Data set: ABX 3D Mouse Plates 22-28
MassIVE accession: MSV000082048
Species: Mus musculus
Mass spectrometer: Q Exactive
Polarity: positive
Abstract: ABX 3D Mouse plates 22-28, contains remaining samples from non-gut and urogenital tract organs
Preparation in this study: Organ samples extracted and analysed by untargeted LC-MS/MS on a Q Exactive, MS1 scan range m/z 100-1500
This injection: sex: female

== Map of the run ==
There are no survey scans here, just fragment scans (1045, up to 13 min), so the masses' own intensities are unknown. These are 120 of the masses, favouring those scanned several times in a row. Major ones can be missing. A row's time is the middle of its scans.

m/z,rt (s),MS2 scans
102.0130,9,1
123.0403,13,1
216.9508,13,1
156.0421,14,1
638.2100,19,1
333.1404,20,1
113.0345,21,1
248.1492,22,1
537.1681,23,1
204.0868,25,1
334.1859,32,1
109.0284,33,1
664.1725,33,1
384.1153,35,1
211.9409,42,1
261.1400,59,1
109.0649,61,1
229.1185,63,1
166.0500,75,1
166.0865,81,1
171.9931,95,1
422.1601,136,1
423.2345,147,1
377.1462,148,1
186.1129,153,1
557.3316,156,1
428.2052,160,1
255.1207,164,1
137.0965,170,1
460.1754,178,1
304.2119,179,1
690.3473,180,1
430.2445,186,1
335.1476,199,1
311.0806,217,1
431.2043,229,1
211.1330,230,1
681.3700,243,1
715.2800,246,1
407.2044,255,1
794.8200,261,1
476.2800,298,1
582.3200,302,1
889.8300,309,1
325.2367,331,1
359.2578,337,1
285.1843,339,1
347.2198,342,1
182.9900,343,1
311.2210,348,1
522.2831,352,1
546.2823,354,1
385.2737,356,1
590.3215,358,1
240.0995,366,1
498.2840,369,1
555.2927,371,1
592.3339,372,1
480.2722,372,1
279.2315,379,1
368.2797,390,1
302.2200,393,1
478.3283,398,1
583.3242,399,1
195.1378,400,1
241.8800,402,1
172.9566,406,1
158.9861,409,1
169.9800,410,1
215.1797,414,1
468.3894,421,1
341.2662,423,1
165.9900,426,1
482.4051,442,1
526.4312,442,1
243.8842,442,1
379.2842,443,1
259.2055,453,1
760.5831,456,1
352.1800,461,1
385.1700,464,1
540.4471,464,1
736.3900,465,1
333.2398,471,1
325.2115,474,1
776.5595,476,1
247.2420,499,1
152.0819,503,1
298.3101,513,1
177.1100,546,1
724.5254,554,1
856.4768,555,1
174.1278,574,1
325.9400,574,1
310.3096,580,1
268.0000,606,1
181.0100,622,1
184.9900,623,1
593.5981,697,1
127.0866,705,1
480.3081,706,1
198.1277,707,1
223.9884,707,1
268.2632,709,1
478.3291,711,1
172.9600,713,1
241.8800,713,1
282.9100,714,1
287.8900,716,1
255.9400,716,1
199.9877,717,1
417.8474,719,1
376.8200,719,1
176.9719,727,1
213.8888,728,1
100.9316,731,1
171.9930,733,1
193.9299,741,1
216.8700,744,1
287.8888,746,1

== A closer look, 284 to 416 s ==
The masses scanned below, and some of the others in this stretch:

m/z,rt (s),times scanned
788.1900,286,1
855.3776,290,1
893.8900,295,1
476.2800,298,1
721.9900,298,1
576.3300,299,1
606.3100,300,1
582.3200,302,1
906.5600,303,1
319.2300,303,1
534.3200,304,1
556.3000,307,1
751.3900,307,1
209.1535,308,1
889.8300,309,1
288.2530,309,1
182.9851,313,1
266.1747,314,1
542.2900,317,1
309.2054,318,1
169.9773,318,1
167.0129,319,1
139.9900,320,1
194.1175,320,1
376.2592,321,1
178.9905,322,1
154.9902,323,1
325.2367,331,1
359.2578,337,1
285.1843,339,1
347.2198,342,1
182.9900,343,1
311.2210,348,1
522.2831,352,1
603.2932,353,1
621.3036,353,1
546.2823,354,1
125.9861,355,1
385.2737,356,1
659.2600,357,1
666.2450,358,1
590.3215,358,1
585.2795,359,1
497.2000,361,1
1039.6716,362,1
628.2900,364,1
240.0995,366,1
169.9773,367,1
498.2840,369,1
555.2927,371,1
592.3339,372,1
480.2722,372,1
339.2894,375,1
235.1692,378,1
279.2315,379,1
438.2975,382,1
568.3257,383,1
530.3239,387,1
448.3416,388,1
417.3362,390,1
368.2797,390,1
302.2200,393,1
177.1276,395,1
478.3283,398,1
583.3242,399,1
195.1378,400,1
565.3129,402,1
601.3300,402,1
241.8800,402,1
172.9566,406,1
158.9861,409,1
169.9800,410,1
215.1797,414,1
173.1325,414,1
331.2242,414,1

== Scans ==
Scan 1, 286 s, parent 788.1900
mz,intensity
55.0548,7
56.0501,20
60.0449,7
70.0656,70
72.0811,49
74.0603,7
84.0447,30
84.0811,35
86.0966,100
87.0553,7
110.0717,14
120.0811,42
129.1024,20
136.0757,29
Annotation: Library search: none. No formula scored well. Fragments with one fitting formula: 136.0757 C8H10NO+, 129.1024 C6H13N2O+, 120.0811 C8H10N+, 87.0553 C3H7N2O+, 86.0966 C5H12N+, 84.0811 C5H10N+, 84.0447 C4H6NO+, 74.0603 C3H8NO+, 72.0811 C4H10N+, 70.0656 C4H8N+, 60.0449 C2H6NO+, 56.0501 C3H6N+, 55.0548 C4H7+.

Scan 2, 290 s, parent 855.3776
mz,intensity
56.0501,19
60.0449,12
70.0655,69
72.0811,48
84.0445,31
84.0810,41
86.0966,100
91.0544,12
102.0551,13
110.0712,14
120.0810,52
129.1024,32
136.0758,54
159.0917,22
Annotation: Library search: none. No formula scored well. Fragments with one fitting formula: 159.0917 C10H11N2+, 136.0758 C8H10NO+, 129.1024 C6H13N2O+, 120.0810 C8H10N+, 110.0712 C5H8N3+, 102.0551 C4H8NO2+, 91.0544 C7H7+, 86.0966 C5H12N+, 84.0810 C5H10N+, 84.0445 C4H6NO+, 72.0811 C4H10N+, 70.0655 C4H8N+, 60.0449 C2H6NO+, 56.0501 C3H6N+.

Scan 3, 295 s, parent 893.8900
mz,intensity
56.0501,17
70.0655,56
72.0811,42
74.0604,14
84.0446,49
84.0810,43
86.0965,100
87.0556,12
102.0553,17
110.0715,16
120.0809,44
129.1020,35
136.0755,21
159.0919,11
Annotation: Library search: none. No formula scored well. Fragments with one fitting formula: 159.0919 C10H11N2+, 120.0809 C8H10N+, 110.0715 C5H8N3+, 102.0553 C4H8NO2+, 87.0556 C3H7N2O+, 86.0965 C5H12N+, 84.0810 C5H10N+, 84.0446 C4H6NO+, 74.0604 C3H8NO+, 72.0811 C4H10N+, 70.0655 C4H8N+, 56.0501 C3H6N+.

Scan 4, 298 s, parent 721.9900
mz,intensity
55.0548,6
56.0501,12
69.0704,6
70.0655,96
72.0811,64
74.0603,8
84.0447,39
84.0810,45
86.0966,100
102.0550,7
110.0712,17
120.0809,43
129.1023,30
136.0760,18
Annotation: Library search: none. No formula scored well. Fragments with one fitting formula: 136.0760 C8H10NO+, 129.1023 C6H13N2O+, 120.0809 C8H10N+, 110.0712 C5H8N3+, 102.0550 C4H8NO2+, 86.0966 C5H12N+, 84.0810 C5H10N+, 84.0447 C4H6NO+, 74.0603 C3H8NO+, 72.0811 C4H10N+, 70.0655 C4H8N+, 69.0704 C5H9+, 56.0501 C3H6N+, 55.0548 C4H7+.

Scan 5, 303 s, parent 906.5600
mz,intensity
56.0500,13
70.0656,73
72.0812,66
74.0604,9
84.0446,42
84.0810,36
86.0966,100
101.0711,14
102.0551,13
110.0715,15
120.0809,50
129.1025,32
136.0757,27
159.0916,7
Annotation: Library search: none. No formula scored well. Fragments with one fitting formula: 159.0916 C10H11N2+, 136.0757 C8H10NO+, 129.1025 C6H13N2O+, 120.0809 C8H10N+, 110.0715 C5H8N3+, 102.0551 C4H8NO2+, 101.0711 C4H9N2O+, 86.0966 C5H12N+, 84.0810 C5H10N+, 84.0446 C4H6NO+, 74.0604 C3H8NO+, 72.0812 C4H10N+, 70.0656 C4H8N+, 56.0500 C3H6N+.

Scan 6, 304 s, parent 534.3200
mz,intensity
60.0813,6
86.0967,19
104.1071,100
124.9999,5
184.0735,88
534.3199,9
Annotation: Likely the lipid PC 18:2 (C26H48NO8P, [M+H]+).
Fragment ions: 534.3199 = C26H49NO8P+ precursor; 184.0735 = C5H15NO4P+; 124.9999 = C2H6O4P+; 104.1071 = C5H14NO+; 86.0967 = C5H12N+; 60.0813 = C3H10N+

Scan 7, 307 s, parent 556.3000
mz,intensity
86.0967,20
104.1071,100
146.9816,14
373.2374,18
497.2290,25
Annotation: Elutes with scan 6, and together they fit one molecule, C26H48NO8P, as [M+H]+ there and [M+Na]+ here. That would make the ion C26H48NNaO8P+.
Ranked candidates for C26H48NO8P [M+Na]+: CCCCCc1oc(CCCCCCC(=O)OCC(O)COP(=O)([O-])OCC[N+](C)(C)C)c(C)c1C (in silico), p=0.12; CCCCCc1oc(CCCCCCC(=O)OC(CO)COP(=O)([O-])OCC[N+](C)(C)C)c(C)c1C (in silico), p=0.05; none of these, p=0.83
Fragment ions: 497.2290 = C23H39NaO8P+ (C3H9N lost); 373.2374 = C23H33O4+; 146.9816 = C2H5NaO4P+; 104.1071 = C5H14NO+; 86.0967 = C5H12N+

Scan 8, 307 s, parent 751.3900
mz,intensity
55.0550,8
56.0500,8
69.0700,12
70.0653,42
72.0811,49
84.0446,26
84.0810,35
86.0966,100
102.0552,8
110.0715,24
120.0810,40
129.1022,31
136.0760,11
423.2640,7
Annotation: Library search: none. No formula scored well. Fragments with one fitting formula: 136.0760 C8H10NO+, 129.1022 C6H13N2O+, 120.0810 C8H10N+, 110.0715 C5H8N3+, 102.0552 C4H8NO2+, 86.0966 C5H12N+, 84.0810 C5H10N+, 84.0446 C4H6NO+, 72.0811 C4H10N+, 70.0653 C4H8N+, 69.0700 C5H9+, 56.0500 C3H6N+, 55.0550 C4H7+.

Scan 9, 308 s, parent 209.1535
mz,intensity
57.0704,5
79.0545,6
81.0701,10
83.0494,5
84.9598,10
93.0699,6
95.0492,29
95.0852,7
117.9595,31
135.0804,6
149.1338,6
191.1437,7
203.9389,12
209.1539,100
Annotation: Ion formula C13H21O2+; adduct and structure open.
Fragment ions: 209.1539 = C13H21O2+ precursor; 191.1437 = C13H19O+ (H2O lost); 135.0804 = C9H11O+ (C4H10O lost); 95.0852 = C7H11+; 95.0492 = C6H7O+; 93.0699 = C7H9+; 83.0494 = C5H7O+; 81.0701 = C6H9+; 79.0545 = C6H7+; 57.0704 = C4H9+

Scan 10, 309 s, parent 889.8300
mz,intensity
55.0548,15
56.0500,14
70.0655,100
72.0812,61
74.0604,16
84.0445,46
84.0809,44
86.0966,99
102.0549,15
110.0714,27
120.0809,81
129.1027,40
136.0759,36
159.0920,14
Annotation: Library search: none. No formula scored well. Fragments with one fitting formula: 159.0920 C10H11N2+, 136.0759 C8H10NO+, 129.1027 C6H13N2O+, 120.0809 C8H10N+, 110.0714 C5H8N3+, 102.0549 C4H8NO2+, 86.0966 C5H12N+, 84.0809 C5H10N+, 84.0445 C4H6NO+, 74.0604 C3H8NO+, 72.0812 C4H10N+, 70.0655 C4H8N+, 56.0500 C3H6N+, 55.0548 C4H7+.

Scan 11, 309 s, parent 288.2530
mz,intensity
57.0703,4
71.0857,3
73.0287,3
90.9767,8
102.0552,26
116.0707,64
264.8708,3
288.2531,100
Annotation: Likely 2-(dodecylamino)-3-hydroxybutanoic acid, CCCCCCCCCCCCNC(C(=O)O)C(C)O or a close isomer (C16H33NO3, [M+H]+). Likely class: Carboxylic acids and derivatives.
Ranked candidates for C16H33NO3 [M+H]+: 2-(dodecylamino)-3-hydroxybutanoic acid, CCCCCCCCCCCCNC(C(=O)O)C(C)O, p=0.35; 3-[2-hydroxydodecyl(methyl)amino]propanoic acid, CCCCCCCCCCC(O)CN(C)CCC(=O)O, p=0.06; none of these, p=0.59
Fragment ions: 288.2531 = C16H34NO3+ precursor; 116.0707 = C5H10NO2+; 102.0552 = C4H8NO2+; 73.0287 = C3H5O2+; 71.0857 = C5H11+; 57.0703 = C4H9+

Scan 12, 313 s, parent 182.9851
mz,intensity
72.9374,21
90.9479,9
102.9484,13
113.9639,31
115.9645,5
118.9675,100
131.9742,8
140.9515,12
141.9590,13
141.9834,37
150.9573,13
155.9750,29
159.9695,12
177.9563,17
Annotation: Reads as inorganic or metal-containing ion.

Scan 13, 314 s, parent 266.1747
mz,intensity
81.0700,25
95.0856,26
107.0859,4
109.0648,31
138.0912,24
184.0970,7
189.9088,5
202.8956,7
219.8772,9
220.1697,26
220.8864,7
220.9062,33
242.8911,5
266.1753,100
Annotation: Ion formula C15H24NO3+; adduct and structure open.
Fragment ions: 266.1753 = C15H24NO3+ precursor; 220.1697 = C14H22NO+ (CH2O2 lost); 184.0970 = C9H14NO3+ (C6H10 lost); 138.0912 = C8H12NO+; 109.0648 = C7H9O+; 107.0859 = C8H11+; 95.0856 = C7H11+; 81.0700 = C6H9+

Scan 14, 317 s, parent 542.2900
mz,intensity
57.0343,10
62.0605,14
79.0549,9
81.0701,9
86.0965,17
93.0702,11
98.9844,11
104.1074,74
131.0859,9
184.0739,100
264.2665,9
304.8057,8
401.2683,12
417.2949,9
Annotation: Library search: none. No formula scored well. Fragments with one fitting formula: 131.0859 C10H11+, 104.1074 C5H14NO+, 93.0702 C7H9+, 86.0965 C5H12N+, 81.0701 C6H9+, 79.0549 C6H7+, 62.0605 C2H8NO+, 57.0343 C3H5O+.

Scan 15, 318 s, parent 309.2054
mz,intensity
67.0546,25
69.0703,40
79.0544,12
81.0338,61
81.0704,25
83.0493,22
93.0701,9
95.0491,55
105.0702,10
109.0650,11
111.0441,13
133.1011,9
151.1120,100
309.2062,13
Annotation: Best ion formula, uncertain: C18H29O4+.
Fragment ions: 309.2062 = C18H29O4+ precursor; 151.1120 = C10H15O+; 133.1011 = C10H13+; 111.0441 = C6H7O2+; 109.0650 = C7H9O+; 105.0702 = C8H9+; 95.0491 = C6H7O+; 93.0701 = C7H9+; 83.0493 = C5H7O+; 81.0704 = C6H9+; 81.0338 = C5H5O+; 79.0544 = C6H7+; 69.0703 = C5H9+; 67.0546 = C5H7+

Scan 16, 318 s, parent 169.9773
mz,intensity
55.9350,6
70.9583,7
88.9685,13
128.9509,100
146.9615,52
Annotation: Reads as inorganic or metal-containing ion.

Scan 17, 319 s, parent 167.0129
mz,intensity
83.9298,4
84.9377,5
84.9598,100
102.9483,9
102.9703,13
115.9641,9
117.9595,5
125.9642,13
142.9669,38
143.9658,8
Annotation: Reads as inorganic or metal-containing ion.

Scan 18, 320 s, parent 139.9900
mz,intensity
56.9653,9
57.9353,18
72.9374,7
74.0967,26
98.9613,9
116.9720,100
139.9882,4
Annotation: Reads as inorganic or metal-containing ion.

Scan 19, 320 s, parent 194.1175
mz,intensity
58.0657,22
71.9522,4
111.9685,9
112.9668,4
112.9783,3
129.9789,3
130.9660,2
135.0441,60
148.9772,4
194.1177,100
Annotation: [M]+ of C11H16NO2; best candidate, uncertain: (4-carboxyphenyl)methyl-trimethylazanium, C[N+](C)(C)Cc1ccc(C(=O)O)cc1.
Ranked candidates for C11H16NO2 [M]+: (4-carboxyphenyl)methyl-trimethylazanium, C[N+](C)(C)Cc1ccc(C(=O)O)cc1, p=0.53; none of these, p=0.47
Fragment ions: 194.1177 = C11H16NO2+ precursor; 135.0441 = C8H7O2+ (C3H9N lost); 58.0657 = C3H8N+

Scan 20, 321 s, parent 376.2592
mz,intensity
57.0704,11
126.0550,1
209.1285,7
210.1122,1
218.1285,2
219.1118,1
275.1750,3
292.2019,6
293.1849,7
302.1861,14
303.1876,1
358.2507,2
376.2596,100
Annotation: [M+H]+ of C21H33N3O3, probably CC(C)(C)C(=O)Nc1cc(NC(=O)C(C)(C)C)cc(NC(=O)C(C)(C)C)c1. Likely class: Benzene and substituted derivatives.
Ranked candidates for C21H33N3O3 [M+H]+: CC(C)(C)C(=O)Nc1cc(NC(=O)C(C)(C)C)cc(NC(=O)C(C)(C)C)c1, p=0.76; none of these, p=0.24
Fragment ions: 376.2596 = C21H34N3O3+ precursor; 358.2507 = C21H32N3O2+ (H2O lost); 302.1861 = C17H24N3O2+ (C4H10O lost); 293.1849 = C16H25N2O3+ (C5H9N lost); 292.2019 = C16H26N3O2+ (C5H8O lost); 275.1750 = C16H23N2O2+; 218.1285 = C12H16N3O+; 210.1122 = C11H16NO3+; 209.1285 = C11H17N2O2+; 126.0550 = C6H8NO2+; 57.0704 = C4H9+

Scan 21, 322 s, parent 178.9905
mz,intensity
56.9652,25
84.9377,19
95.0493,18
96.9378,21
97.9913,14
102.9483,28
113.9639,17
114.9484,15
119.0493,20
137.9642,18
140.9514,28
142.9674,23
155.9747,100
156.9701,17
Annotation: Reads as inorganic or metal-containing ion.

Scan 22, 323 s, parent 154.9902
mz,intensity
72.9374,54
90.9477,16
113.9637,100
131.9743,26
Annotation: Reads as inorganic or metal-containing ion.

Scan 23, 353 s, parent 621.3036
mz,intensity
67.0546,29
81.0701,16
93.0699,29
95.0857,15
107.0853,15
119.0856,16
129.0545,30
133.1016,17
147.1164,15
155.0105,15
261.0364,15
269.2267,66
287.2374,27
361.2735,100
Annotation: A weak lead: LPI 20:4, C29H49O12P, [M+H]+.
Fragment ions: 361.2735 = C23H37O3+; 287.2374 = C20H31O+; 269.2267 = C20H29+; 261.0364 = C6H14O9P+; 155.0105 = C3H8O5P+; 147.1164 = C11H15+; 133.1016 = C10H13+; 129.0545 = C6H9O3+; 119.0856 = C9H11+; 107.0853 = C8H11+; 95.0857 = C7H11+; 93.0699 = C7H9+; 81.0701 = C6H9+; 67.0546 = C5H7+

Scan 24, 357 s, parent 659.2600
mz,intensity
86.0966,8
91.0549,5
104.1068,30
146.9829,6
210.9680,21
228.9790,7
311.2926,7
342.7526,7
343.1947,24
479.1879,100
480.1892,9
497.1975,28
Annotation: Appears at about the same time as scan 23, and together they fit one molecule, C29H49O12P, as [M+H]+ there and [M+K]+ here. Without that clue: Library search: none. No formula scored well. Fragments with one fitting formula: 104.1068 C5H14NO+, 91.0549 C7H7+, 86.0966 C5H12N+.

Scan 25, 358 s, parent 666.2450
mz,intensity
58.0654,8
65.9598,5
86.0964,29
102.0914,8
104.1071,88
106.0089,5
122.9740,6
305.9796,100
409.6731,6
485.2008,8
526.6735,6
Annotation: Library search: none. No formula scored well. Fragments with one fitting formula: 104.1071 C5H14NO+, 102.0914 C5H12NO+, 86.0964 C5H12N+, 58.0654 C3H8N+.

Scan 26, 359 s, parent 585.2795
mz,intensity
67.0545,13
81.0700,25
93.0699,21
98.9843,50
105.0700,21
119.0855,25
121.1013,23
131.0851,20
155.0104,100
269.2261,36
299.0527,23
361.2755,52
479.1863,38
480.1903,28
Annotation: A weak lead: LPI 20:4, C29H49O12P, [M+H-2H2O]+.
Fragment ions: 480.1903 = C24H33O8P+•; 361.2755 = C23H37O3+; 299.0527 = C9H16O9P+; 269.2261 = C20H29+; 155.0104 = C3H8O5P+; 131.0851 = C10H11+; 121.1013 = C9H13+; 119.0855 = C9H11+; 105.0700 = C8H9+; 98.9843 = H4O4P+; 93.0699 = C7H9+; 81.0700 = C6H9+; 67.0545 = C5H7+

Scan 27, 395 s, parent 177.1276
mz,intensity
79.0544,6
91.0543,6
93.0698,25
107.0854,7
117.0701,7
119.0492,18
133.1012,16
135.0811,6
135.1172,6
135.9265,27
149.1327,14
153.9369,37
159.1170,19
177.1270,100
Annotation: Ion formula C12H17O+; adduct and structure open.
Fragment ions: 177.1270 = C12H17O+ precursor; 159.1170 = C12H15+ (H2O lost); 149.1327 = C11H17+ (CO lost); 135.1172 = C10H15+ (C2H2O lost); 135.0811 = C9H11O+ (C3H6 lost); 133.1012 = C10H13+ (C2H4O lost); 119.0492 = C8H7O+ (C4H10 lost); 117.0701 = C9H9+ (C3H8O lost); 107.0854 = C8H11+ (C4H6O lost); 93.0698 = C7H9+ (C5H8O lost); 91.0543 = C7H7+ (C5H10O lost); 79.0544 = C6H7+ (C6H10O lost)

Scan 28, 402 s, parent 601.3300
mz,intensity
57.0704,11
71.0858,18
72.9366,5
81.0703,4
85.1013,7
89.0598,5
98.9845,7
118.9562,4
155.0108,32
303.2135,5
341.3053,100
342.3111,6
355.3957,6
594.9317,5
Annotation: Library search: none. No formula scored well. Fragments with one fitting formula: 89.0598 C4H9O2+, 85.1013 C6H13+, 71.0858 C5H11+, 57.0704 C4H9+.

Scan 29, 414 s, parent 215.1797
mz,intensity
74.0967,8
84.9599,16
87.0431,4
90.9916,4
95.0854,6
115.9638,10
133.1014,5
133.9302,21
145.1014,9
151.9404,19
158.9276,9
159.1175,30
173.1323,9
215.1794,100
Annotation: Ion formula C16H23+; adduct and structure open. Possibly formed in the source.

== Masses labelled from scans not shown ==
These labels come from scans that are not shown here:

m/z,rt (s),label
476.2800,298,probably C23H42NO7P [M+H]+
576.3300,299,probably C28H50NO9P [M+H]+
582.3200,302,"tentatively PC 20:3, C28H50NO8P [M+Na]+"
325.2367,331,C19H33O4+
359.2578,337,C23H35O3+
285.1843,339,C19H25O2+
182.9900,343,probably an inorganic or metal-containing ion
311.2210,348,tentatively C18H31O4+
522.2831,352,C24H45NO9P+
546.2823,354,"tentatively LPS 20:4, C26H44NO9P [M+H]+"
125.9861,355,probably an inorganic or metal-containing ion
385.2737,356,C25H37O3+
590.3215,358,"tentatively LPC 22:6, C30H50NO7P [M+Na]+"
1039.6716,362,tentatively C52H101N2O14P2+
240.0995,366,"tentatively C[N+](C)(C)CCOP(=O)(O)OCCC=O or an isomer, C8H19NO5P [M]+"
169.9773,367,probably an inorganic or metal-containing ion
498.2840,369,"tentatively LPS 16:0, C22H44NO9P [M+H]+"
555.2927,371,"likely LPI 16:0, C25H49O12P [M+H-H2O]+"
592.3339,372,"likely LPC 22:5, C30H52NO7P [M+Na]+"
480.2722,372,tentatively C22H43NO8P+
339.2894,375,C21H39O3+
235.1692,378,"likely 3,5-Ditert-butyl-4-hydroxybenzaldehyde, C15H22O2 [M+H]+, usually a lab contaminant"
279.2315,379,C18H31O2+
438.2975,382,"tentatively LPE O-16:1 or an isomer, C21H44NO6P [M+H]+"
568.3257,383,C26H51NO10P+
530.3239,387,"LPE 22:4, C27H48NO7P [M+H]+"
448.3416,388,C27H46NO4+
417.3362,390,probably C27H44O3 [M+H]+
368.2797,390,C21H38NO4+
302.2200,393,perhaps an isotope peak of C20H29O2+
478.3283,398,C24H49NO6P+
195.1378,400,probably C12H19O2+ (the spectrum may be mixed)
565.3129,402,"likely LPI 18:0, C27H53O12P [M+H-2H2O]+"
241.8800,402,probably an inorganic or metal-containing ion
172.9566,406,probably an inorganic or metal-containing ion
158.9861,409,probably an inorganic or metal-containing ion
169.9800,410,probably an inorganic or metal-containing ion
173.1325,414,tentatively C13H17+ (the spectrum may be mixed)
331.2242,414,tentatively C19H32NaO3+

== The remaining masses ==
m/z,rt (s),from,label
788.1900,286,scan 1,not assigned
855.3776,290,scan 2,not assigned
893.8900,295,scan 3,not assigned
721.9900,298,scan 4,not assigned
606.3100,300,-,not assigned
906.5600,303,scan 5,not assigned
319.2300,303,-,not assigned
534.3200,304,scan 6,"likely PC 18:2, C26H48NO8P [M+H]+"
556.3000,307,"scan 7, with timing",probably [M+Na]+ of the molecule that gives 534.3200 (likely PC 18:2)
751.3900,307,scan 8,not assigned
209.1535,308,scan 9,C13H21O2+
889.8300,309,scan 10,not assigned
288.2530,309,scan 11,"likely 2-(dodecylamino)-3-hydroxybutanoic acid or an isomer, C16H33NO3 [M+H]+"
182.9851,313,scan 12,probably an inorganic or metal-containing ion
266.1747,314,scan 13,C15H24NO3+
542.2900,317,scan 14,not assigned
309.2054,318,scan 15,tentatively C18H29O4+
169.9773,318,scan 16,probably an inorganic or metal-containing ion
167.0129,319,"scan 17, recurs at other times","probably an inorganic or metal-containing ion (perhaps background, or a peak's tail)"
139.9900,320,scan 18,probably an inorganic or metal-containing ion
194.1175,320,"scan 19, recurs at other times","tentatively (4-carboxyphenyl)methyl-trimethylazanium, C11H16NO2 [M]+, usually a lab contaminant (perhaps background, or a peak's tail)"
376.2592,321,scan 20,"likely CC(C)(C)C(=O)Nc1cc(NC(=O)C(C)(C)C)cc(NC(=O)C(C)(C)C)c1, C21H33N3O3 [M+H]+, usually a lab contaminant"
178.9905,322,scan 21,probably an inorganic or metal-containing ion
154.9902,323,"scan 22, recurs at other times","probably an inorganic or metal-containing ion (perhaps background, or a peak's tail)"
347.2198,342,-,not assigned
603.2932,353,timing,probably [M+H-H2O]+ of the molecule that gives 621.3036 (tentatively LPI 20:4)
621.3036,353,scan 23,"tentatively LPI 20:4, C29H49O12P [M+H]+"
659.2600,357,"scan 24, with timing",probably [M+K]+ of the molecule that gives 621.3036 (tentatively LPI 20:4)
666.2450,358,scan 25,not assigned
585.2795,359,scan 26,"tentatively LPI 20:4, C29H49O12P [M+H-2H2O]+"
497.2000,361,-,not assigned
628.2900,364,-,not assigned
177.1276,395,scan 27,C12H17O+
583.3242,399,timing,probably [M+H-H2O]+ of the molecule that gives 565.3129 (likely LPI 18:0)
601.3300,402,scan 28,not assigned
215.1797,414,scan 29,probably C16H23+

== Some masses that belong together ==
- At 304 s, 2 masses probably come from one molecule, likely PC 18:2 (C26H48NO8P): 534.3200 [M+H]+ and 556.3000 [M+Na]+.
- At 353 s, 3 masses probably come from one molecule, tentatively LPI 20:4 (C29H49O12P): 621.3036 [M+H]+, 659.2600 [M+K]+ and 603.2932 [M+H-H2O]+.
- At 402 s, 2 masses probably come from one molecule, likely LPI 18:0 (C27H53O12P): 565.3129 [M+H-2H2O]+ and 583.3242 [M+H-H2O]+.